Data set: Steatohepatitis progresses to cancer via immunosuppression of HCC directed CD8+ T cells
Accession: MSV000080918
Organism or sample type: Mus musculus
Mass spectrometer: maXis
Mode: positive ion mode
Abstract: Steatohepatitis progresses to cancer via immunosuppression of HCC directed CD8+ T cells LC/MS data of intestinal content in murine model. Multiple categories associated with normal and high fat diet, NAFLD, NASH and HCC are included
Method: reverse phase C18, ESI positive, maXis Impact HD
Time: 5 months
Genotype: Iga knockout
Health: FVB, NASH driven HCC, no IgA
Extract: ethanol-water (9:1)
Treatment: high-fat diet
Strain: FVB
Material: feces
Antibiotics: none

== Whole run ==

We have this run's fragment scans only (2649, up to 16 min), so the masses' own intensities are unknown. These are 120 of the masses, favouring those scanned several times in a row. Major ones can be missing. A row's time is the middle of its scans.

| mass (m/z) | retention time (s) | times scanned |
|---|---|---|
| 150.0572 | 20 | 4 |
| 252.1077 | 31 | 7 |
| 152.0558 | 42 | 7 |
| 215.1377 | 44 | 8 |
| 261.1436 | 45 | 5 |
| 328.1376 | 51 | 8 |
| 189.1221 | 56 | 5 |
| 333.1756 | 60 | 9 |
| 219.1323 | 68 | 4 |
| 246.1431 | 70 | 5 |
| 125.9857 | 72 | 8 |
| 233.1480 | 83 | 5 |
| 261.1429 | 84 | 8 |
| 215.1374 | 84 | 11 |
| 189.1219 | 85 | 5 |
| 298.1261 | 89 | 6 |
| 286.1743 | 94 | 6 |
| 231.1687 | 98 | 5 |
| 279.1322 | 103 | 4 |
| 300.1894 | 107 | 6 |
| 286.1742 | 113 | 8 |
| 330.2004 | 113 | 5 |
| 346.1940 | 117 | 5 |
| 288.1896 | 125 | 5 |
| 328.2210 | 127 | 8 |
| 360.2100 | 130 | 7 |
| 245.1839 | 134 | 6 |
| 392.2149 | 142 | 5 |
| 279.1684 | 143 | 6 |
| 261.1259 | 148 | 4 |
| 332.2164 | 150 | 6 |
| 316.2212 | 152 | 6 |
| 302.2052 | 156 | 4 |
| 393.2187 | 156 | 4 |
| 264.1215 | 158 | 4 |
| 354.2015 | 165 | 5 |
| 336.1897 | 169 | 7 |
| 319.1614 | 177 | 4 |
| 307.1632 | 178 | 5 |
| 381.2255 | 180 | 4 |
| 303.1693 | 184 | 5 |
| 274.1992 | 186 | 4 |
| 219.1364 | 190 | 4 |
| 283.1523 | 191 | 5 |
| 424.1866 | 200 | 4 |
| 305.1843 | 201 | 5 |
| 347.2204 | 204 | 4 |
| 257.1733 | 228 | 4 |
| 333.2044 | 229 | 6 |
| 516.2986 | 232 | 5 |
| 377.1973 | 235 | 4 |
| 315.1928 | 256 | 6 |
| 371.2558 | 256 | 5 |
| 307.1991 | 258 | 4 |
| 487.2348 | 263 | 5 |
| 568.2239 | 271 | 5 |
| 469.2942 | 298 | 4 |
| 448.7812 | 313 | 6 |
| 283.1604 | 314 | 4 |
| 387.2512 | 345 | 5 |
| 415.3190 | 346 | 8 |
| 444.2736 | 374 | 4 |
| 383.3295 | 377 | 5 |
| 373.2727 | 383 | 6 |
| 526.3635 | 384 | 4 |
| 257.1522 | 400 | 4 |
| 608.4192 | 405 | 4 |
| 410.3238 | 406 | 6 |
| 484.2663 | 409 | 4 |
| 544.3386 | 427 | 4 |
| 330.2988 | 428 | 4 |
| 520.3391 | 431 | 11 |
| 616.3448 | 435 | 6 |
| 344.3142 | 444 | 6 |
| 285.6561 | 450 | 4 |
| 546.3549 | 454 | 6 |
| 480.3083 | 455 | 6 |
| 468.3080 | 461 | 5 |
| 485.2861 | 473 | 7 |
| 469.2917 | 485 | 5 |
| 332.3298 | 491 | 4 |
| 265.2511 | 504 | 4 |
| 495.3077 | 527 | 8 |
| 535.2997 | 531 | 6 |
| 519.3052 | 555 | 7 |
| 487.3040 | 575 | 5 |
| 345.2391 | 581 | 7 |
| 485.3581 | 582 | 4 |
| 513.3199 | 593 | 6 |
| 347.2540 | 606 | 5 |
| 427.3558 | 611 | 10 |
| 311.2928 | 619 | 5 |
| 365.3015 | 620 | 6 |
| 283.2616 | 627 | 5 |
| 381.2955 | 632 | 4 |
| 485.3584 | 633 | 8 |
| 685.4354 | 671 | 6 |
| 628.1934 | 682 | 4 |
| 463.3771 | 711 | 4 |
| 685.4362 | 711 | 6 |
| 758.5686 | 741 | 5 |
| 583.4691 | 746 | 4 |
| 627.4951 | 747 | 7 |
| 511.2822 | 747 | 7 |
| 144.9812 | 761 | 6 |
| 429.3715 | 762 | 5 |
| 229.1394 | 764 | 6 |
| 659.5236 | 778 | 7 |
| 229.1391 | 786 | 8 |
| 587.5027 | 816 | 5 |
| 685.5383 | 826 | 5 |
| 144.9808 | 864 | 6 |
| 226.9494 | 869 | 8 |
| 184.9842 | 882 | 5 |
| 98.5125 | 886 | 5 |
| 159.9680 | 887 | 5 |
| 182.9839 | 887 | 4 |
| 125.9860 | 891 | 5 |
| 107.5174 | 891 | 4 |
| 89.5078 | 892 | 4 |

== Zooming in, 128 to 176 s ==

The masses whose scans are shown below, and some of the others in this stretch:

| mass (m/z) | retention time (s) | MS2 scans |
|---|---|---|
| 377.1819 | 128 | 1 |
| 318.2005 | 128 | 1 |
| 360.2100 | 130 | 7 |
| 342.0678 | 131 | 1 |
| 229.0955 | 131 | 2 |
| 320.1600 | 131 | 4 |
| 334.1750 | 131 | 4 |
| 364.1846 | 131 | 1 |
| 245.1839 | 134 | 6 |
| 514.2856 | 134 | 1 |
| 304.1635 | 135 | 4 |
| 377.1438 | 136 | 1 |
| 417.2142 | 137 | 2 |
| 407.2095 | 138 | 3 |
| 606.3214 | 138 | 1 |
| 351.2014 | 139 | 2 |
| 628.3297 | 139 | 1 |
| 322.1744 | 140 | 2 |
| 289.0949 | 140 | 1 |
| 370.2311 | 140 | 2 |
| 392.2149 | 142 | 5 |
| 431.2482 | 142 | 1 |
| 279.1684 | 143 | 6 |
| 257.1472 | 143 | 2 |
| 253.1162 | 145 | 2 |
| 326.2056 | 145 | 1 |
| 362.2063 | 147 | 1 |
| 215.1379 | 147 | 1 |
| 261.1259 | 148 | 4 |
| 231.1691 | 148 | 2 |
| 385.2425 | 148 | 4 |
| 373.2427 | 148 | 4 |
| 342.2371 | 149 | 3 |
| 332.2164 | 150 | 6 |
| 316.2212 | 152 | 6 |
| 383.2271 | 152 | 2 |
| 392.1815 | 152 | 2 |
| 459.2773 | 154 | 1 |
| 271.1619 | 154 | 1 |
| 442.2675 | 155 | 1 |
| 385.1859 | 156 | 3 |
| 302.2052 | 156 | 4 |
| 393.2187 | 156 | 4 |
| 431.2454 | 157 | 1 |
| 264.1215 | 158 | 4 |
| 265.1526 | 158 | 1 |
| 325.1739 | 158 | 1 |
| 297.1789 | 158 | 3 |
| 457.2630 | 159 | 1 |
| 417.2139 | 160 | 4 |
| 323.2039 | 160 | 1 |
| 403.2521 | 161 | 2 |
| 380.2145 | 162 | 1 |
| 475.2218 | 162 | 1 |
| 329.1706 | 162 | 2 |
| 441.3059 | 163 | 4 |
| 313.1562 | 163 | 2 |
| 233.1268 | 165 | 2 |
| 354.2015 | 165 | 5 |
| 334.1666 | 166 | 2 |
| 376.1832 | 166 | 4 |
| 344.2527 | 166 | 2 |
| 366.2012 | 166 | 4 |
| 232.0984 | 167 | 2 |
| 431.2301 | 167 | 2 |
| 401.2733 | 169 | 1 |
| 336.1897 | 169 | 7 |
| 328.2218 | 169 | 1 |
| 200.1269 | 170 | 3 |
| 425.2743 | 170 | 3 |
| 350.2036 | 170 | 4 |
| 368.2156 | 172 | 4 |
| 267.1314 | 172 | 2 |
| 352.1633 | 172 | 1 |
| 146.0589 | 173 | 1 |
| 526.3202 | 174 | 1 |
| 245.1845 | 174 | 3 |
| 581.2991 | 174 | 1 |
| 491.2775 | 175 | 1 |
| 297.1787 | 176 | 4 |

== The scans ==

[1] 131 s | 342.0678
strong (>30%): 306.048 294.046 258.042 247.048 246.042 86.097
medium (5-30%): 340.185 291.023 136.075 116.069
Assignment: Precursor loses 2 H2O to 306.048. Small ions: 116.069 C5H10NO2+, 86.097 C5H12N+. Often a marker: 86.097 (leucine or isoleucine immonium); isomers are possible.

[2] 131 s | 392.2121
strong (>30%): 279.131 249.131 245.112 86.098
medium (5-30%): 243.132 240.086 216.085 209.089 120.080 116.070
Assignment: C20H30N3O5+; most likely C20H29N3O5 as [M+H]+. No structure assigned. Confidence 0.79. Likely class: Carboxylic acids and derivatives. This scan alone may not settle the call.
Peak formulas, by exact mass: 116.070: C5H10NO2+; 120.080: C8H10N+; 209.089: C10H13N2O3+; 216.085: C9H14NO5+; 240.086: C11H14NO5+; 243.132: C11H19N2O4+; 245.112: C10H17N2O5+; 279.131: C14H19N2O4+
Structure candidates for C20H29N3O5 [M+H]+, most likely first: Leu-Tyr-Pro, CC(C)CC(N)C(=O)NC(Cc1ccc(O)cc1)C(=O)N1CCCC1C(=O)O: 0.06; Ile-Tyr-Pro, CCC(C)C(N)C(=O)NC(Cc1ccc(O)cc1)C(=O)N1CCCC1C(=O)O: 0.04; Tyr-Ile-Pro, CCC(C)C(NC(=O)C(N)Cc1ccc(O)cc1)C(=O)N1CCCC1C(=O)O: 0.03; Tyr-Leu-Pro, CC(C)CC(NC(=O)C(N)Cc1ccc(O)cc1)C(=O)N1CCCC1C(=O)O: 0.03; NCCCCCC(=O)NC(Cc1ccc(O)cc1)C(=O)N1CCCC1C(=O)O (in silico): 0.03; none of these: 0.81

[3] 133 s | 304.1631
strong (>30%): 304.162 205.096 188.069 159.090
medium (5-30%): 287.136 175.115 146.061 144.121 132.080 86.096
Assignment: C16H22N3O3+; most likely C16H21N3O3 as [M+H]+. No structure assigned. Confidence 0.93.
Peak formulas, by exact mass: 86.096: C5H12N+; 132.080: C9H10N+; 146.061: C9H8NO+; 159.090: C10H11N2+; 188.069: C11H10NO2+; 205.096: C11H13N2O2+; 287.136: C16H19N2O3+; 304.162: C16H22N3O3+ precursor
Structure candidates for C16H21N3O3 [M+H]+, most likely first: tryptophylvaline, CC(C)C(NC(=O)C(N)Cc1c[nH]c2ccccc12)C(=O)O: 0.11; Val-trp, CC(C)C(N)C(=O)NC(Cc1c[nH]c2ccccc12)C(=O)O: 0.10; none of these: 0.79

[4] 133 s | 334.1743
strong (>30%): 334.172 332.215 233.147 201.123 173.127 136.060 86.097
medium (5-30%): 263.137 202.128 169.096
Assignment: Best ion formula, uncertain: C14H28N3O4S+. This scan alone may not settle the call. Confidence 0.61.
Peak formulas, by exact mass: 86.097: C5H12N+; 136.060: C4H10NO4+; 169.096: C8H13N2O2+; 173.127: C8H17N2O2+; 201.123: C9H17N2O3+; 233.147: C10H21N2O4+

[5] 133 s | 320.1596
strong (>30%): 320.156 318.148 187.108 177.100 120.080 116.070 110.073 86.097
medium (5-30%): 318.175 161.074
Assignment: C16H22N3O4+; most likely C16H21N3O4 as [M+H]+. No structure assigned. This scan alone may not settle the call. Confidence 0.81.
Peak formulas, by exact mass: 86.097: C5H12N+; 116.070: C5H10NO2+; 120.080: C8H10N+; 177.100: C10H13N2O+; 187.108: C8H15N2O3+; 320.156: C16H22N3O4+ precursor
Structure candidates for C16H21N3O4 [M+H]+, most likely first: Gly-Phe-Pro, NCC(=O)NC(Cc1ccccc1)C(=O)N1CCCC1C(=O)O: 0.08; Gly-Pro-Phe, NCC(=O)N1CCCC1C(=O)NC(Cc1ccccc1)C(=O)O: 0.08; none of these: 0.84

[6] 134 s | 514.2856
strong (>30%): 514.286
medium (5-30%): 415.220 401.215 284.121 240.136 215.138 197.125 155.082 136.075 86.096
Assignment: C23H40N5O8+; most likely C23H39N5O8 as [M+H]+. No structure assigned. This scan alone may not settle the call. Confidence 0.77.
Peak formulas, by exact mass: 86.096: C5H12N+; 136.075: C8H10NO+; 155.082: C7H11N2O2+; 197.125: C5H17N4O4+; 215.138: C10H19N2O3+; 240.136: C16H18NO+; 514.286: C23H40N5O8+ precursor

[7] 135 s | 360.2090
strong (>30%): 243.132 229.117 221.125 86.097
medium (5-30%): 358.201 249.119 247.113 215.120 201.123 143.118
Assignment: Best ion formula, uncertain: C16H30N3O6+. Confidence 0.59.
Peak formulas, by exact mass: 86.097: C5H12N+; 143.118: C7H15N2O+; 201.123: C9H17N2O3+; 229.117: C10H17N2O4+; 243.132: C11H19N2O4+

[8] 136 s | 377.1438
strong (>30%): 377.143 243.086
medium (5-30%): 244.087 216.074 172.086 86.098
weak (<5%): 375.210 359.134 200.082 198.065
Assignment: Best structure, with high confidence: Riboflavin, Cc1cc2nc3c(=O)[nH]c(=O)nc-3n(CC(O)C(O)C(O)CO)c2cc1C (C17H20N4O6, [M+H]+). Confidence 0.90.
Peak formulas, by exact mass: 172.086: C10H10N3+; 198.065: C11H8N3O+; 200.082: C11H10N3O+; 216.074: C11H10N3O2+; 359.134: C17H19N4O5+; 377.143: C17H21N4O6+ precursor
Structure candidates for C17H20N4O6 [M+H]+, most likely first: Riboflavin, Cc1cc2nc3c(=O)[nH]c(=O)nc-3n(CC(O)C(O)C(O)CO)c2cc1C: 0.90; none of these: 0.10

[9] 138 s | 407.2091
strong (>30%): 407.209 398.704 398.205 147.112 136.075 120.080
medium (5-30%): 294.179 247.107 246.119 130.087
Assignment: Not annotated.

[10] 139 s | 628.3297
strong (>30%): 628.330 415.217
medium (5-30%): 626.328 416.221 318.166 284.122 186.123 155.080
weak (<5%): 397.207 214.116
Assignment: C27H46N7O10+; most likely C27H45N7O10 as [M+H]+. No structure assigned. Confidence 0.96.
Peak formulas, by exact mass: 155.080: C7H11N2O2+; 186.123: C8H16N3O2+
Structure candidates for C27H45N7O10 [M+H]+, most likely first: CCC(C)C(NC(=O)C(CCC(=O)O)NC(=O)CNC(=O)C1CCCN1C(=O)C(NC(=O)C(N)CC(N)=O)C(C)C)C(=O)O (in silico): 0.08; CC(C)CC(NC(=O)C(CCC(=O)O)NC(=O)CNC(=O)C1CCCN1C(=O)C(NC(=O)C(N)CC(N)=O)C(C)C)C(=O)O (in silico): 0.03; none of these: 0.89

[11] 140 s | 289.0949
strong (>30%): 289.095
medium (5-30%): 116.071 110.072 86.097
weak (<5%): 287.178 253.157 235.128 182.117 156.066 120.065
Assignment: Best ion formula, uncertain: C16H14N2NaO2+. Another ion of the same compound would help confirm this.

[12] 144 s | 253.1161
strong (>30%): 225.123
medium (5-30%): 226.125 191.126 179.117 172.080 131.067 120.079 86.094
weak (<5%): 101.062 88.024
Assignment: Best ion formula, uncertain: C12H17N2O4+. This scan alone may not settle the call. Confidence 0.73.
Peak formulas, by exact mass: 86.094: C5H12N+; 120.079: C8H10N+; 179.117: C10H15N2O+; 225.123: C11H17N2O3+

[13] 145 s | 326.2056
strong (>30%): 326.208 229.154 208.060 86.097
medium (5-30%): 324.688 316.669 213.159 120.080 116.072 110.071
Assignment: Best ion formula, uncertain: C16H28N3O4+. Confidence 0.60.
Peak formulas, by exact mass: 86.097: C5H12N+; 110.071: C5H8N3+; 116.072: C5H10NO2+; 120.080: C8H10N+; 213.159: C11H21N2O2+; 229.154: C11H21N2O3+; 326.208: C16H28N3O4+ precursor

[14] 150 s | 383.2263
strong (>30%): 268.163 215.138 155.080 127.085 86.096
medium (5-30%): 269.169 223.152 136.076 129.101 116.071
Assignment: Small ions: 116.071 C5H10NO2+, 86.096 C5H12N+. Often a marker: 86.096 (leucine or isoleucine immonium); isomers are possible.

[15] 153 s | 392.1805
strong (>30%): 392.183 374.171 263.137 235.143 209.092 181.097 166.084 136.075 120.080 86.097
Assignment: C19H26N3O6+; most likely C19H25N3O6 as [M+H]+. No structure assigned. Confidence 0.74.
Peak formulas, by exact mass: 86.097: C5H12N+; 120.080: C8H10N+; 136.075: C8H10NO+; 166.084: C9H12NO2+; 181.097: C9H13N2O2+; 209.092: C10H13N2O3+; 235.143: C13H19N2O2+; 263.137: C14H19N2O3+; 374.171: C19H24N3O5+; 392.183: C19H26N3O6+ precursor

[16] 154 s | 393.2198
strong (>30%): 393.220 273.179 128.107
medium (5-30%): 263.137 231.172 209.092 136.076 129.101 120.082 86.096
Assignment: Small ions: 86.096 C5H12N+. Often a marker: 86.096 (leucine or isoleucine immonium); isomers are possible. Candidate ion formulas, none certain: C17H33N2O8+, score 0.14.

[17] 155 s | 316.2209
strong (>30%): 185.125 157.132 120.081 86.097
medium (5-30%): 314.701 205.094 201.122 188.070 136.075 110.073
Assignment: Best ion formula, uncertain: C15H30N3O4+. This scan alone may not settle the call. Confidence 0.72.
Peak formulas, by exact mass: 86.097: C5H12N+; 120.081: C8H10N+; 136.075: C8H10NO+; 157.132: C8H17N2O+; 201.122: C9H17N2O3+
Structure candidates for C15H29N3O4 [M+H]+, most likely first: Leu-Ala-Leu, CC(C)CC(N)C(=O)NC(C)C(=O)NC(CC(C)C)C(=O)O: 0.11; Ala-Ile-Ile, CCC(C)C(NC(=O)C(NC(=O)C(C)N)C(C)CC)C(=O)O: 0.03; Ile-Ala-Ile, CCC(C)C(N)C(=O)NC(C)C(=O)NC(C(=O)O)C(C)CC: 0.03; none of these: 0.83

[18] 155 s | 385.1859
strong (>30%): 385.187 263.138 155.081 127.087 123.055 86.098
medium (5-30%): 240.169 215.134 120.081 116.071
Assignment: Small ions: 116.071 C5H10NO2+, 86.098 C5H12N+. Often a marker: 86.098 (leucine or isoleucine immonium); isomers are possible.

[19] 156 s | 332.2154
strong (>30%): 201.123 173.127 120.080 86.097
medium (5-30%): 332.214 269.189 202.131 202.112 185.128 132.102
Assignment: C15H30N3O5+; most likely C15H29N3O5 as [M+H]+. No structure assigned. This scan alone may not settle the call. Confidence 0.92.
Peak formulas, by exact mass: 86.097: C5H12N+; 120.080: C8H10N+; 132.102: C6H14NO2+; 173.127: C8H17N2O2+; 185.128: C9H17N2O2+; 201.123: C9H17N2O3+; 202.131: C12H16N3+; 332.214: C15H30N3O5+ precursor

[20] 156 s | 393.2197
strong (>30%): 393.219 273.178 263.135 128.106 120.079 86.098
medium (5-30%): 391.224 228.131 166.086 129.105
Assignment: Not annotated.

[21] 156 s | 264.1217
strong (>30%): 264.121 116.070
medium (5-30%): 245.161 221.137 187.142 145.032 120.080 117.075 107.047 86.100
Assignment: C14H18NO4+; most likely C14H17NO4 as [M+H]+. No structure assigned. Confidence 0.84.
Peak formulas, by exact mass: 107.047: C7H7O+; 116.070: C5H10NO2+; 120.080: C8H10N+; 264.121: C14H18NO4+ precursor

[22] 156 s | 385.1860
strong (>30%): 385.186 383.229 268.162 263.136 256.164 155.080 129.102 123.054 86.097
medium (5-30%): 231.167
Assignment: Small ions: 86.097 C5H12N+. Often a marker: 86.097 (leucine or isoleucine immonium); isomers are possible.

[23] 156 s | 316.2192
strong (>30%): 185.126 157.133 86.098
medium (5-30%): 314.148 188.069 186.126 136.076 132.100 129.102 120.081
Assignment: C15H30N3O4+; most likely C15H29N3O4 as [M+H]+. No structure assigned. Confidence 0.92.
Peak formulas, by exact mass: 86.098: C5H12N+; 120.081: C8H10N+; 129.102: C6H13N2O+; 132.100: C6H14NO2+; 136.076: C8H10NO+; 157.133: C8H17N2O+; 185.126: C9H17N2O2+; 186.126: C13H16N+

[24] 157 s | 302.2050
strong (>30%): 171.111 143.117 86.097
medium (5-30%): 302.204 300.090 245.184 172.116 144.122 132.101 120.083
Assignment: C14H28N3O4+; most likely C14H27N3O4 as [M+H]+. No structure assigned. Confidence 0.94.
Peak formulas, by exact mass: 86.097: C5H12N+; 132.101: C6H14NO2+; 143.117: C7H15N2O+; 171.111: C8H15N2O2+; 245.184: C12H25N2O3+; 302.204: C14H28N3O4+ precursor
Structure candidates for C14H27N3O4 [M+H]+, most likely first: Gly-Ile-Ile, CCC(C)C(NC(=O)C(NC(=O)CN)C(C)CC)C(=O)O: 0.17; Gly-Leu-Ile, CCC(C)C(NC(=O)C(CC(C)C)NC(=O)CN)C(=O)O: 0.05; Gly-Ile-Leu, CCC(C)C(NC(=O)CN)C(=O)NC(CC(C)C)C(=O)O: 0.04; none of these: 0.74

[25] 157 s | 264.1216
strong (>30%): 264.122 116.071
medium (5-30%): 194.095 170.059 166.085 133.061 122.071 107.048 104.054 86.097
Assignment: C14H18NO4+; most likely C14H17NO4 as [M+H]+. No structure assigned. Confidence 0.83.
Peak formulas, by exact mass: 86.097: C5H12N+; 107.048: C7H7O+; 116.071: C5H10NO2+; 166.085: C9H12NO2+; 170.059: C11H8NO+; 264.122: C14H18NO4+ precursor

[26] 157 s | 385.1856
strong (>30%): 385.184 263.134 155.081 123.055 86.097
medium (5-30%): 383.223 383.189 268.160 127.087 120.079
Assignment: Small ions: 86.097 C5H12N+. Often a marker: 86.097 (leucine or isoleucine immonium); isomers are possible.

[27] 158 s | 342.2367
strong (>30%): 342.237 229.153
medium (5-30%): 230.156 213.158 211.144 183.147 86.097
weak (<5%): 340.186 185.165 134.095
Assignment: C17H31N3O4, [M+H]+: diprotin A or an isomer (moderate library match). CCC(C)C(N)C(=O)N1CCCC1C(=O)NC(C(=O)O)C(C)CC.
Peak formulas, by exact mass: 86.097: C5H12N+; 183.147: C10H19N2O+; 211.144: C11H19N2O2+; 229.153: C11H21N2O3+; 342.237: C17H32N3O4+ precursor

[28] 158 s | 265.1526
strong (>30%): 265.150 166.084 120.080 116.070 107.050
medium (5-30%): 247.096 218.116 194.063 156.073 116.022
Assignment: C14H21N2O3+; most likely C14H20N2O3 as [M+H]+. No structure assigned. This scan alone may not settle the call. Confidence 0.72.
Peak formulas, by exact mass: 107.050: C7H7O+; 116.070: C5H10NO2+; 120.080: C8H10N+; 166.084: C9H12NO2+; 218.116: C13H16NO2+; 265.150: C14H21N2O3+ precursor
Structure candidates for C14H20N2O3 [M+H]+, most likely first: 2-(5-aminopentanoylamino)-3-phenylpropanoic acid, NCCCCC(=O)NC(Cc1ccccc1)C(=O)O: 0.15; 2-(4-aminopentanoylamino)-3-phenylpropanoic acid, CC(N)CCC(=O)NC(Cc1ccccc1)C(=O)O: 0.07; none of these: 0.78

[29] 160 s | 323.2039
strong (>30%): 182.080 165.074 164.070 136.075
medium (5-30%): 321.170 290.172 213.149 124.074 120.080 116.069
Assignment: Small ions: 116.069 C5H10NO2+.

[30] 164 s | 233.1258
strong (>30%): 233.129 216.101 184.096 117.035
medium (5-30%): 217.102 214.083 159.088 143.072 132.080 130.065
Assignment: Tentatively Tryptophan ethyl ester, CCOC(=O)C(N)Cc1c[nH]c2ccccc12 (C13H16N2O2, [M+H]+). Confidence 0.63.
Peak formulas, by exact mass: 117.035: C8H5O+; 130.065: C9H8N+; 132.080: C9H10N+; 216.101: C13H14NO2+; 233.129: C13H17N2O2+ precursor
Structure candidates for C13H16N2O2 [M+H]+, most likely first: Tryptophan ethyl ester, CCOC(=O)C(N)Cc1c[nH]c2ccccc12: 0.63; none of these: 0.37

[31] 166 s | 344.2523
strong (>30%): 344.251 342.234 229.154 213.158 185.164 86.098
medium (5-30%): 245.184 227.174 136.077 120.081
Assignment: C17H34N3O4+; most likely C17H33N3O4 as [M+H]+. No structure assigned. Confidence 0.93.
Peak formulas, by exact mass: 86.098: C5H12N+; 120.081: C8H10N+; 136.077: C8H10NO+; 185.164: C10H21N2O+; 213.158: C11H21N2O2+; 227.174: C12H23N2O2+; 229.154: C11H21N2O3+; 245.184: C12H25N2O3+; 344.251: C17H34N3O4+ precursor

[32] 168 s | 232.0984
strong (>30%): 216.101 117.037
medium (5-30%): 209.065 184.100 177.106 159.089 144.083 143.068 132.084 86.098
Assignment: Ion formula C10H18NO3S+; adduct and structure open. This scan alone may not settle the call.

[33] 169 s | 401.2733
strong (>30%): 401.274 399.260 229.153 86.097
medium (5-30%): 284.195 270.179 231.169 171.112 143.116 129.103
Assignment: C19H37N4O5+; most likely C19H36N4O5 as [M+H]+. No structure assigned. Confidence 0.91.
Peak formulas, by exact mass: 86.097: C5H12N+; 129.103: C6H13N2O+; 143.116: C7H15N2O+; 171.112: C8H15N2O2+; 229.153: C11H21N2O3+; 231.169: C11H23N2O3+; 270.179: C13H24N3O3+; 284.195: C14H26N3O3+; 401.274: C19H37N4O5+ precursor

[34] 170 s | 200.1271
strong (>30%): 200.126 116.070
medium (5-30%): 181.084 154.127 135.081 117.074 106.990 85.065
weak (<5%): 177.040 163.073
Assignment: C10H18NO3+; most likely C10H17NO3 as [M+H]+. No structure assigned. This scan alone may not settle the call. Confidence 0.89.
Peak formulas, by exact mass: 85.065: C5H9O+; 116.070: C5H10NO2+; 135.081: C9H11O+; 200.126: C10H18NO3+ precursor

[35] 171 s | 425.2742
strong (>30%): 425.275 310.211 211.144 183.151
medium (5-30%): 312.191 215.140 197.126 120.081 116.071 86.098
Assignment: C21H37N4O5+; most likely C21H36N4O5 as [M+H]+. No structure assigned. Confidence 0.95.
Peak formulas, by exact mass: 116.071: C5H10NO2+; 120.081: C8H10N+; 211.144: C11H19N2O2+; 310.211: C16H28N3O3+; 425.275: C21H37N4O5+ precursor
Structure candidates for C21H36N4O5 [M+H]+, most likely first: CC(C)CC(N)C(=O)N1CCCC1C(=O)NC(C(=O)N1CCCC1C(=O)O)C(C)C (in silico): 0.09; CCC(C)C(N)C(=O)N1CCCC1C(=O)NC(C(=O)N1CCCC1C(=O)O)C(C)C (in silico): 0.03; none of these: 0.88

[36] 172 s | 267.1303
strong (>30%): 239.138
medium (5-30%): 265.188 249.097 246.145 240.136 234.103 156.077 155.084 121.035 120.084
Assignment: Candidate ion formulas, none certain: C13H19N2O4+, score 0.28.

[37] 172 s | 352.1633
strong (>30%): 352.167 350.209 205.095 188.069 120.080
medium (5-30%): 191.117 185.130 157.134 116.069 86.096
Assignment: Likely H-phe-trp-oh, NC(Cc1ccccc1)C(=O)NC(Cc1c[nH]c2ccccc12)C(=O)O or a close isomer (C20H21N3O3, [M+H]+). Confidence 0.88.
Peak formulas, by exact mass: 86.096: C5H12N+; 116.069: C5H10NO2+; 120.080: C8H10N+; 185.130: C14H17+; 188.069: C11H10NO2+; 191.117: C11H15N2O+; 205.095: C11H13N2O2+; 352.167: C20H22N3O3+ precursor

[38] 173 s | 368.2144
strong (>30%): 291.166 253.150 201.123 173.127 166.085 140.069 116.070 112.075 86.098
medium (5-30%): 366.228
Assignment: C18H30N3O5+; most likely C18H29N3O5 as [M+H]+. No structure assigned. Confidence 0.90. Likely class: Polypeptides.
Peak formulas, by exact mass: 86.098: C5H12N+; 112.075: C6H10NO+; 116.070: C5H10NO2+; 140.069: C7H10NO2+; 166.085: C9H12NO2+; 173.127: C8H17N2O2+; 201.123: C9H17N2O3+; 291.166: C16H23N2O3+
Structure candidates for C18H29N3O5 [M+H]+, most likely first: CCC(C)C(NC(=O)C1CCCN1C(C)=O)C(=O)N1CCCC1C(=O)O (in silico): 0.09; CC(=O)N1CCCC1C(=O)NC(CC(C)C)C(=O)N1CCCC1C(=O)O (in silico): 0.05; none of these: 0.86

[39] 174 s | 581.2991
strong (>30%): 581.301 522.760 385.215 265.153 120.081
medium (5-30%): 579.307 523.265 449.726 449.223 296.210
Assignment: Best ion formula, uncertain: C28H42N6NaO6+. Another ion of the same compound would help confirm this. Confidence 0.63.
Peak formulas, by exact mass: 120.081: C8H10N+; 581.301: C28H42N6NaO6+ precursor

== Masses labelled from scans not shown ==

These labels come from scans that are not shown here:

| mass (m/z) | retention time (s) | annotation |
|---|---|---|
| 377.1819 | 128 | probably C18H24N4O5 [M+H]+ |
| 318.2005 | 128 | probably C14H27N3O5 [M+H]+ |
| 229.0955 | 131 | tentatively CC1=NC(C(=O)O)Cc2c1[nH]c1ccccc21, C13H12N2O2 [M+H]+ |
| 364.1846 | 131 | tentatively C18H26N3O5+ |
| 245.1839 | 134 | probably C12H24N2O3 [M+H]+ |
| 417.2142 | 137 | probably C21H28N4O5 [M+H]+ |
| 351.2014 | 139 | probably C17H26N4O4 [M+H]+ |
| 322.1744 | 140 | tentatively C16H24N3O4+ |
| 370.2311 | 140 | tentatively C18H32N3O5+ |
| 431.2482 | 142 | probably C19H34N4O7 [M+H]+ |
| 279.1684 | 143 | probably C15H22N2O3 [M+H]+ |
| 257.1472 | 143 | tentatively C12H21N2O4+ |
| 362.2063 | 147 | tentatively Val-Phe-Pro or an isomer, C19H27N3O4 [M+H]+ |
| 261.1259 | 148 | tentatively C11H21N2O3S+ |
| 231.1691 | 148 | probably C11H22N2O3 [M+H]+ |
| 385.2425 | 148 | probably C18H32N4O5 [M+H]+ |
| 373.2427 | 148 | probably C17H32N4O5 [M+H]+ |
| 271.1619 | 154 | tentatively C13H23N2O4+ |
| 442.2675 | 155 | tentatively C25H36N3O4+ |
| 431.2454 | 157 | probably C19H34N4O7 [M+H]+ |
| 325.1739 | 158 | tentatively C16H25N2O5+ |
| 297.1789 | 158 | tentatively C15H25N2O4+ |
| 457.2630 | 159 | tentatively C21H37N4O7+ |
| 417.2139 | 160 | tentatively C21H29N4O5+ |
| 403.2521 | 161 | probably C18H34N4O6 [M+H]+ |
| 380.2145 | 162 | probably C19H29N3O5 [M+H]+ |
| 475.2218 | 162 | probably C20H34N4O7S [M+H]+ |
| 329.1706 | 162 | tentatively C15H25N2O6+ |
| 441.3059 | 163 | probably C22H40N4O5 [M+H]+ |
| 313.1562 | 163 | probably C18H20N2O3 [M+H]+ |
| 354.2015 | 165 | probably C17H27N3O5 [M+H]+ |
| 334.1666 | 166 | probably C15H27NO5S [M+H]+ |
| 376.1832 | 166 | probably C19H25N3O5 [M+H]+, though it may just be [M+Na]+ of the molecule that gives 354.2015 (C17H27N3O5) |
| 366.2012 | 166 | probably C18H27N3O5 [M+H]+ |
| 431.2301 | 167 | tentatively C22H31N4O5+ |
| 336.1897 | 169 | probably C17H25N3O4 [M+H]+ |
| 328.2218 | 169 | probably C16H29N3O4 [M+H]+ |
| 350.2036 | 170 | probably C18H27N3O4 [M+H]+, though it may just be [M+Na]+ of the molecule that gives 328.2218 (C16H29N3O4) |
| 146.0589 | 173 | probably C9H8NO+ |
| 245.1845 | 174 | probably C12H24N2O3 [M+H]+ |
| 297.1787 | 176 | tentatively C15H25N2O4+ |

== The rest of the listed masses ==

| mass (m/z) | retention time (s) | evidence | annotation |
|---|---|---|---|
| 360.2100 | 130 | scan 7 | tentatively C16H30N3O6+ |
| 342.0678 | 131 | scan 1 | unassigned |
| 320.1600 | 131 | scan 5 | probably C16H21N3O4 [M+H]+ |
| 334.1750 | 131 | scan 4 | tentatively C14H28N3O4S+ |
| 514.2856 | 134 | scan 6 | probably C23H39N5O8 [M+H]+ |
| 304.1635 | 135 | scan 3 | probably C16H21N3O3 [M+H]+ |
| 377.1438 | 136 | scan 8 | Riboflavin, C17H20N4O6 [M+H]+ |
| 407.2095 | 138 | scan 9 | unassigned |
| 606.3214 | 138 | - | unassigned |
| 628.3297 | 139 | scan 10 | probably C27H45N7O10 [M+H]+ |
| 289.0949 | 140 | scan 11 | tentatively C16H14N2NaO2+ |
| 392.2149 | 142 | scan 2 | probably C20H29N3O5 [M+H]+ |
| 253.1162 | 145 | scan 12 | tentatively C12H17N2O4+ |
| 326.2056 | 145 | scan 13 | tentatively C16H28N3O4+ |
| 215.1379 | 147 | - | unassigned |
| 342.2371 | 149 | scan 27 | tentatively diprotin A or an isomer, C17H31N3O4 [M+H]+ |
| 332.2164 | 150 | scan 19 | probably C15H29N3O5 [M+H]+ |
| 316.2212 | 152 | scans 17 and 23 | probably C15H29N3O4 [M+H]+ |
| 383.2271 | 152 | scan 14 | unassigned |
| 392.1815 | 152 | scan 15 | probably C19H25N3O6 [M+H]+ |
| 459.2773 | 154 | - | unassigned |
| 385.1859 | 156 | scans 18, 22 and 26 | unassigned |
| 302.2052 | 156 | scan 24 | probably C14H27N3O4 [M+H]+ |
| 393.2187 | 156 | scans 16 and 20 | unassigned |
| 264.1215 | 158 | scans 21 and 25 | probably C14H17NO4 [M+H]+ |
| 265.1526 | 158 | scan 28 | probably C14H20N2O3 [M+H]+ |
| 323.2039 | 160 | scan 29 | unassigned |
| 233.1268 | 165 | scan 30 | tentatively Tryptophan ethyl ester, C13H16N2O2 [M+H]+ |
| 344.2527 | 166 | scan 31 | probably C17H33N3O4 [M+H]+ |
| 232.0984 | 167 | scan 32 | probably C10H18NO3S+ |
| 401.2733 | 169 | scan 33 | probably C19H36N4O5 [M+H]+ |
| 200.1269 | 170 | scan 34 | probably C10H17NO3 [M+H]+ |
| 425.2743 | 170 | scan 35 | probably C21H36N4O5 [M+H]+ |
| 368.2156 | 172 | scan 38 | probably C18H29N3O5 [M+H]+ |
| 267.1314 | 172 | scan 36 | unassigned |
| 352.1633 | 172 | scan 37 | likely H-phe-trp-oh or an isomer, C20H21N3O3 [M+H]+ |
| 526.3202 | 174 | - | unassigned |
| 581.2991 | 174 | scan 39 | tentatively C28H42N6NaO6+ |
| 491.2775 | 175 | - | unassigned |